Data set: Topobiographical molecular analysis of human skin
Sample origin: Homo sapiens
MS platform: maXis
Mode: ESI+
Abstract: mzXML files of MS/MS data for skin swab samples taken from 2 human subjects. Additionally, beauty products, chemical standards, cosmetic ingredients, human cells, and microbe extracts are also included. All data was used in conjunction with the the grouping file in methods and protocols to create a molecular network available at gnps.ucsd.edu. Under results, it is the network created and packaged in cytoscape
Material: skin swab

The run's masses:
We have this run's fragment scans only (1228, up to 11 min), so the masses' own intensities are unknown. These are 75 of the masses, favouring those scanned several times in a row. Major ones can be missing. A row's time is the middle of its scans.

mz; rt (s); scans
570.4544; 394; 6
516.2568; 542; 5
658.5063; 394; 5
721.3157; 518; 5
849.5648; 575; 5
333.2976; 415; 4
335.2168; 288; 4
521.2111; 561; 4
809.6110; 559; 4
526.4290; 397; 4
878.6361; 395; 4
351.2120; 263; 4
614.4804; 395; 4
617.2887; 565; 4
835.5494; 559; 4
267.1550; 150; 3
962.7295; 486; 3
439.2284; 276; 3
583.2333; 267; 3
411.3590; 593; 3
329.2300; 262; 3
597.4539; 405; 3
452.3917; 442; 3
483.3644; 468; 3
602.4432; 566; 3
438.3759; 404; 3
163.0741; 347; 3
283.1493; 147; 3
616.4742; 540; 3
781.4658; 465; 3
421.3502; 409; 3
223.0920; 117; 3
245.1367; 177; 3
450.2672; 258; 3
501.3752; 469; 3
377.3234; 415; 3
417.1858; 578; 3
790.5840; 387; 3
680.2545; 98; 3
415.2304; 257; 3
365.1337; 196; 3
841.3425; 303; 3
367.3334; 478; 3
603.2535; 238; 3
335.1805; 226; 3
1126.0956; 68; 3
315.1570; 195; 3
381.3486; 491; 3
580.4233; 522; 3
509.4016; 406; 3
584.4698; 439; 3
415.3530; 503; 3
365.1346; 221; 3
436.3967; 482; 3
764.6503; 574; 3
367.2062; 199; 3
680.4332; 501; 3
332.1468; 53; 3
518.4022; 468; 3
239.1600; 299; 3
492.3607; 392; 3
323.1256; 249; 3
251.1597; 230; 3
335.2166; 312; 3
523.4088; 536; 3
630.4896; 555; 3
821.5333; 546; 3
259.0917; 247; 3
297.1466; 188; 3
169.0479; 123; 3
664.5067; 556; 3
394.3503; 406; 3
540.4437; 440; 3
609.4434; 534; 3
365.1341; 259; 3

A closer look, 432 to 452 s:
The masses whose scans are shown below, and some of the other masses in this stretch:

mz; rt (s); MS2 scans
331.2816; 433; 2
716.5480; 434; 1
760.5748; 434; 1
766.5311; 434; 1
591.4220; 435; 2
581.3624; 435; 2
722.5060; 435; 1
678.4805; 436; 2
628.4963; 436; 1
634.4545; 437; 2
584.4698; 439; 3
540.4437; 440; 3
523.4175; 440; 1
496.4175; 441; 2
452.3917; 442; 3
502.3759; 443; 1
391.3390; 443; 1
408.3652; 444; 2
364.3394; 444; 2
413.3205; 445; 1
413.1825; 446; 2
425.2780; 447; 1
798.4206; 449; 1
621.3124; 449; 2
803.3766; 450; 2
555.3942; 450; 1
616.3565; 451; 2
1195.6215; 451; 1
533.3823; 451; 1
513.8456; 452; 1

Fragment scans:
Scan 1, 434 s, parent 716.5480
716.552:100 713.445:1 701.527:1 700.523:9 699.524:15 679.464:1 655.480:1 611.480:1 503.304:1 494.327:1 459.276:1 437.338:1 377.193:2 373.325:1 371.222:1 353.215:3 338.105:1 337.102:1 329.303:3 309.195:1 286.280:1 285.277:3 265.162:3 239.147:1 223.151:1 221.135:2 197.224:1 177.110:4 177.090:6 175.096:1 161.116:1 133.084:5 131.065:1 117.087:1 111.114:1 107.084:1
Ion formula probably C36H78NO12+. This scan alone may not settle the call. (p = 0.70).
Peak assignments: 716.552 C36H78NO12+ precursor; 700.523 C35H74NO12+ (CH4 lost); 699.524 C36H75O12+ (NH3 lost); 503.304 C22H47O12+; 459.276 C20H43O11+; 373.325 C22H45O4+; 353.215 C16H33O8+; 329.303 C20H41O3+; 285.277 C18H37O2+; 265.162 C12H25O6+; 239.147 C10H23O6+; 223.151 C10H23O5+; 221.135 C10H21O5+; 197.224 C14H29+; 177.110 C8H17O4+; 177.090 C11H13O2+; 175.096 C8H15O4+; 161.116 C8H17O3+; 133.084 C6H13O3+; 107.084 C8H11+

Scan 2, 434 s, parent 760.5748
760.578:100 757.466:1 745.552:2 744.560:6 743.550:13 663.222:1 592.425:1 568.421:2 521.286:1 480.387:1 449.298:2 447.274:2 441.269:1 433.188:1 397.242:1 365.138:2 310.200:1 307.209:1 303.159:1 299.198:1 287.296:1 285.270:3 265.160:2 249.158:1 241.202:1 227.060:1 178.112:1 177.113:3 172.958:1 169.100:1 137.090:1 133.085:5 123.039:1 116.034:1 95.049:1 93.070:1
Ion formula probably C38H82NO13+. This scan alone may not settle the call. (p = 0.89).
Peak assignments: 760.578 C38H82NO13+ precursor; 743.550 C38H79O13+ (NH3 lost); 480.387 C25H54NO7+; 397.242 C18H37O9+; 310.200 C17H28NO4+; 307.209 C15H31O6+; 303.159 C18H23O4+; 299.198 C20H27O2+; 287.296 C18H39O2+; 265.160 C19H21O+; 169.100 C13H13+; 133.085 C6H13O3+; 95.049 C6H7O+; 93.070 C7H9+

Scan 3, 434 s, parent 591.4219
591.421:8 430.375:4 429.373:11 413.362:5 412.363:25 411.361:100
Tentatively CCC(CCC(C)C1CCC2C3C(=O)C=C4CC(OC5OC(CO)C(O)C(O)C5O)CCC4(C)C3CCC12C)C(C)C or a related isomer (C35H58O7, [M+H]+). (p = 0.60).
Peak assignments: 591.421 C35H59O7+ precursor; 429.373 C29H49O2+ (C6H10O5 lost); 413.362 C25H49O4+ (C10H10O3 lost); 411.361 C29H47O+ (C6H12O6 lost)

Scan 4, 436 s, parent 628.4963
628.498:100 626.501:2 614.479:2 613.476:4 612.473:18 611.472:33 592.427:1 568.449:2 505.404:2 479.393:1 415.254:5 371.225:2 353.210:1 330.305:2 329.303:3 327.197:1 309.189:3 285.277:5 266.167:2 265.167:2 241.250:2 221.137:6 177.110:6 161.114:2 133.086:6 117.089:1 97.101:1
C32H70NO10+; most likely C32H66O10 as [M+NH4]+. No structure assigned. (p = 0.71).
Peak assignments: 628.498 C32H70NO10+ precursor; 611.472 C32H67O10+ (NH3 lost); 415.254 C18H39O10+; 371.225 C16H35O9+; 329.303 C20H41O3+; 309.189 C14H29O7+; 285.277 C18H37O2+; 241.250 C16H33O+; 221.137 C10H21O5+; 177.110 C8H17O4+; 133.086 C6H13O3+; 117.089 C6H13O2+; 97.101 C7H13+
Structure candidates for C32H66O10 [M+NH4]+, most likely first: CCCCCCCCCCCCCCOCCOCCOCCOCCOCCOCCOCCOCCOCCO 0.53; none of these 0.47

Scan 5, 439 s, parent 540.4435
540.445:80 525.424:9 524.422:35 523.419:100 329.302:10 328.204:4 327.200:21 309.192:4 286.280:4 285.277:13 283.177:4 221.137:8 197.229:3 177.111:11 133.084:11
Tentatively CCCCCCCCCCCCCCOCCOCCOCCOCCOCCOCCOCCO or a related isomer (C28H58O8, [M+NH4]+). (p = 0.65).
Peak assignments: 540.445 C28H62NO8+ precursor; 523.419 C28H59O8+ (NH3 lost); 327.200 C14H31O8+; 285.277 C18H37O2+

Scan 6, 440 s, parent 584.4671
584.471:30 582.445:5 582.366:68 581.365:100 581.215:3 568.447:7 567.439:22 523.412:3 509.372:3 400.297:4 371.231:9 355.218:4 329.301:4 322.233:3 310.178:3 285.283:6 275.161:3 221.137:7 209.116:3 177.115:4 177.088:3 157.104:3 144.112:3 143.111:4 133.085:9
Ion formula probably C30H66NO9+. This scan alone may not settle the call. Some main peaks are unassigned, so the spectrum may be mixed.

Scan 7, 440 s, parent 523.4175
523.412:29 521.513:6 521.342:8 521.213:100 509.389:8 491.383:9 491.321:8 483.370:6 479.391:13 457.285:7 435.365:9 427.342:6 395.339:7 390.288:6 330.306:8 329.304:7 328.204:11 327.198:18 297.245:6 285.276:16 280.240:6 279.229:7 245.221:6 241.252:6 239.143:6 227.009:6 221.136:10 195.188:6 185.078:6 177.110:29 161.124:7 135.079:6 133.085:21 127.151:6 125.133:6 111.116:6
Elutes with scan 5, and together they fit one molecule, C28H58O8, as [M+NH4]+ there and [M+H]+ here. The ion is then C28H59O8+.

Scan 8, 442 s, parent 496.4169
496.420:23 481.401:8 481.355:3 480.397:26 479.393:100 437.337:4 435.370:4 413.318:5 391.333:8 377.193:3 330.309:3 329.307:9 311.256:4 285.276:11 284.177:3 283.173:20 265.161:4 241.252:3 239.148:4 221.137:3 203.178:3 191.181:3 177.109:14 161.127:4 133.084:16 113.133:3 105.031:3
Tentatively 3,6,9,12,15,18-Hexaoxadotriacontan-1-ol, CCCCCCCCCCCCCCOCCOCCOCCOCCOCCOCCO or a related isomer (C26H54O7, [M+NH4]+). (p = 0.50). Class: Organooxygen compounds.
Peak assignments: 496.420 C26H58NO7+ precursor; 479.393 C26H55O7+ (NH3 lost); 435.370 C24H51O6+ (C2H7NO lost); 283.173 C12H27O7+; 265.161 C12H25O6+; 239.148 C10H23O6+

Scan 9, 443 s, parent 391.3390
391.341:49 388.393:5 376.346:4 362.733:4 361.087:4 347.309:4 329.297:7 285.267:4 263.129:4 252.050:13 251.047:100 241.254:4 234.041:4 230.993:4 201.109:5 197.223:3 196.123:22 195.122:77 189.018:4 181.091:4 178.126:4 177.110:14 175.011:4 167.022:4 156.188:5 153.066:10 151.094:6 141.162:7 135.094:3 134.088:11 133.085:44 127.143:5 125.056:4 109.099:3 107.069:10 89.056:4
C22H47O5+; most likely C22H46O5 as [M+H]+. No structure assigned.

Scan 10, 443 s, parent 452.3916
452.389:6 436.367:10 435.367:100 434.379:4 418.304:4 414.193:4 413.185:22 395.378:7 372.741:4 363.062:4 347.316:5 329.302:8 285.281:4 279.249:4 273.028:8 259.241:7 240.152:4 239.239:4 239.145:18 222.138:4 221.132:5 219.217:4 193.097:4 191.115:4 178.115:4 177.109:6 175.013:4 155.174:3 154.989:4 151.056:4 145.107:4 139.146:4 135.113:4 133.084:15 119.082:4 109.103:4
C24H54NO6+; most likely C24H50O6 as [M+NH4]+. No structure assigned. (p = 0.88). Class: Organooxygen compounds. This scan alone may not settle the call.
Peak assignments: 452.389 C24H54NO6+ precursor; 435.367 C24H51O6+ (NH3 lost); 239.145 C10H23O6+
Structure candidates for C24H50O6 [M+NH4]+, most likely first: CCCCCCCCCCCCCCOCCOCCOCCOCCOCCO 0.42; none of these 0.58

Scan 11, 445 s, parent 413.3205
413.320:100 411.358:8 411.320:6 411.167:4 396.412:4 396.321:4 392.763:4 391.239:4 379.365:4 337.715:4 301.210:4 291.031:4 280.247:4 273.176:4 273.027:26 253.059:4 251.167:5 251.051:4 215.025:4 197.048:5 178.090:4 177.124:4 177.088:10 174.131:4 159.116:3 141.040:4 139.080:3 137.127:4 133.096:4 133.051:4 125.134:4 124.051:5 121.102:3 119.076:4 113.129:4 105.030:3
Appears at about the same time as scan 9, and the two masses fit one molecule, C22H46O5, as [M+H]+ there and [M+Na]+ here. The ion is then C22H46NaO5+.

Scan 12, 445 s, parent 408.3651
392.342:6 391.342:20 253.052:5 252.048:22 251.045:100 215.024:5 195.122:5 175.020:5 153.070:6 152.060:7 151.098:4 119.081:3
Comes out with scan 9, and the two masses fit one molecule, C22H46O5, as [M+H]+ there and [M+NH4]+ here. That would make the ion C22H50NO5+.

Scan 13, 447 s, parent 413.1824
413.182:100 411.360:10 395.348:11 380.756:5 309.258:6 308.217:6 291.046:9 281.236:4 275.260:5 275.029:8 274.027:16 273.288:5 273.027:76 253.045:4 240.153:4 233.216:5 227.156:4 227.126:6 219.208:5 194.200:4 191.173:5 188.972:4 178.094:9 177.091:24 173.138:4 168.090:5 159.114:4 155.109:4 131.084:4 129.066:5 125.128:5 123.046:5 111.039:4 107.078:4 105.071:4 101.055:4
Ion formula probably C22H31NaO4P+. This scan alone may not settle the call.

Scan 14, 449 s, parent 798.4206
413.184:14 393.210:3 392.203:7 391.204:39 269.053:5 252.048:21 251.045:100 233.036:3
Tentatively Isodecyl diphenyl phosphate, CC(C)CCCCCCCOP(=O)(Oc1ccccc1)Oc1ccccc1 or a related isomer (C22H31O4P, [2M+NH4]+). Another ion of the same compound would help confirm this. (p = 0.54)

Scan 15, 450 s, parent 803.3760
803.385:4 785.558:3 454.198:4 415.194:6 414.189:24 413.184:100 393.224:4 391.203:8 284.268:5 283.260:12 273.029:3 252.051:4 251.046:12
Elutes with scan 14, and the two masses fit one molecule, C22H31O4P, as [2M+NH4]+ there and [2M+Na]+ here. That would make the ion C44H62NaO8P2+.
Peak assignments: 803.385 C44H62NaO8P2+ precursor; 283.260 C18H35O2+

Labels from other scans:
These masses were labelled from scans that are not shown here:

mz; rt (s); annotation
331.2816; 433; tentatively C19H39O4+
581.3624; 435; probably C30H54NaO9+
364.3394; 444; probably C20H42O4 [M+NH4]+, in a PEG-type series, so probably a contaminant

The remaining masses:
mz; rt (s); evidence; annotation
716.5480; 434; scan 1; tentatively C36H78NO12+
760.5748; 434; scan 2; tentatively C38H82NO13+
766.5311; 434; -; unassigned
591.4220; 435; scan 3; tentatively CCC(CCC(C)C1CCC2C3C(=O)C=C4CC(OC5OC(CO)C(O)C(O)C5O)CCC4(C)C3CCC12C)C(C)C or an isomer, C35H58O7 [M+H]+
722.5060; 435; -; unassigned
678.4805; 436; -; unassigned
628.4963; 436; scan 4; probably C32H66O10 [M+NH4]+, in a PEG-type series, so probably a contaminant
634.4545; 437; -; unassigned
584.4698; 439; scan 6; tentatively C30H66NO9+ (the spectrum may be mixed), in a PEG-type series, so probably a contaminant
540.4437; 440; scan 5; tentatively CCCCCCCCCCCCCCOCCOCCOCCOCCOCCOCCOCCO or an isomer, C28H58O8 [M+NH4]+, usually a lab contaminant
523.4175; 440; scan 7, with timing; probably [M+H]+ of the molecule that gives 540.4437 (tentatively CCCCCCCCCCCCCCOCCOCCOCCOCCOCCOCCOCCO or an isomer), usually a lab contaminant
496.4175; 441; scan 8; tentatively 3,6,9,12,15,18-Hexaoxadotriacontan-1-ol or an isomer, C26H54O7 [M+NH4]+, usually a lab contaminant
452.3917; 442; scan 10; probably C24H50O6 [M+NH4]+, in a PEG-type series, so probably a contaminant
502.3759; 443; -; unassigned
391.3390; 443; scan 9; probably C22H46O5 [M+H]+
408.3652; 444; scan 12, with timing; probably [M+NH4]+ of the molecule that gives 391.3390 (C22H46O5)
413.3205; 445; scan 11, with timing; probably [M+Na]+ of the molecule that gives 391.3390 (C22H46O5)
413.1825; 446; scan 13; tentatively C22H31NaO4P+
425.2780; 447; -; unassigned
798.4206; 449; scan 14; tentatively Isodecyl diphenyl phosphate or an isomer, C22H31O4P [2M+NH4]+, usually a lab contaminant
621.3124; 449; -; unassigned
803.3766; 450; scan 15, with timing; probably [2M+Na]+ of the molecule that gives 798.4206 (tentatively Isodecyl diphenyl phosphate or an isomer), usually a lab contaminant
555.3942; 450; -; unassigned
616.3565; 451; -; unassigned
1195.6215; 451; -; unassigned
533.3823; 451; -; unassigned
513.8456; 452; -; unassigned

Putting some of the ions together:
- At 440 s, 2 masses probably come from one molecule, tentatively CCCCCCCCCCCCCCOCCOCCOCCOCCOCCOCCOCCO or an isomer (C28H58O8), usually a lab contaminant: 540.4437 [M+NH4]+ and 523.4175 [M+H]+.
- At 443 s, 3 masses probably come from one molecule, C22H46O5: 391.3390 [M+H]+, 413.3205 [M+Na]+ and 408.3652 [M+NH4]+.
- At 449 s, 2 masses probably come from one molecule, tentatively Isodecyl diphenyl phosphate or an isomer (C22H31O4P), usually a lab contaminant: 798.4206 [2M+NH4]+ and 803.3766 [2M+Na]+.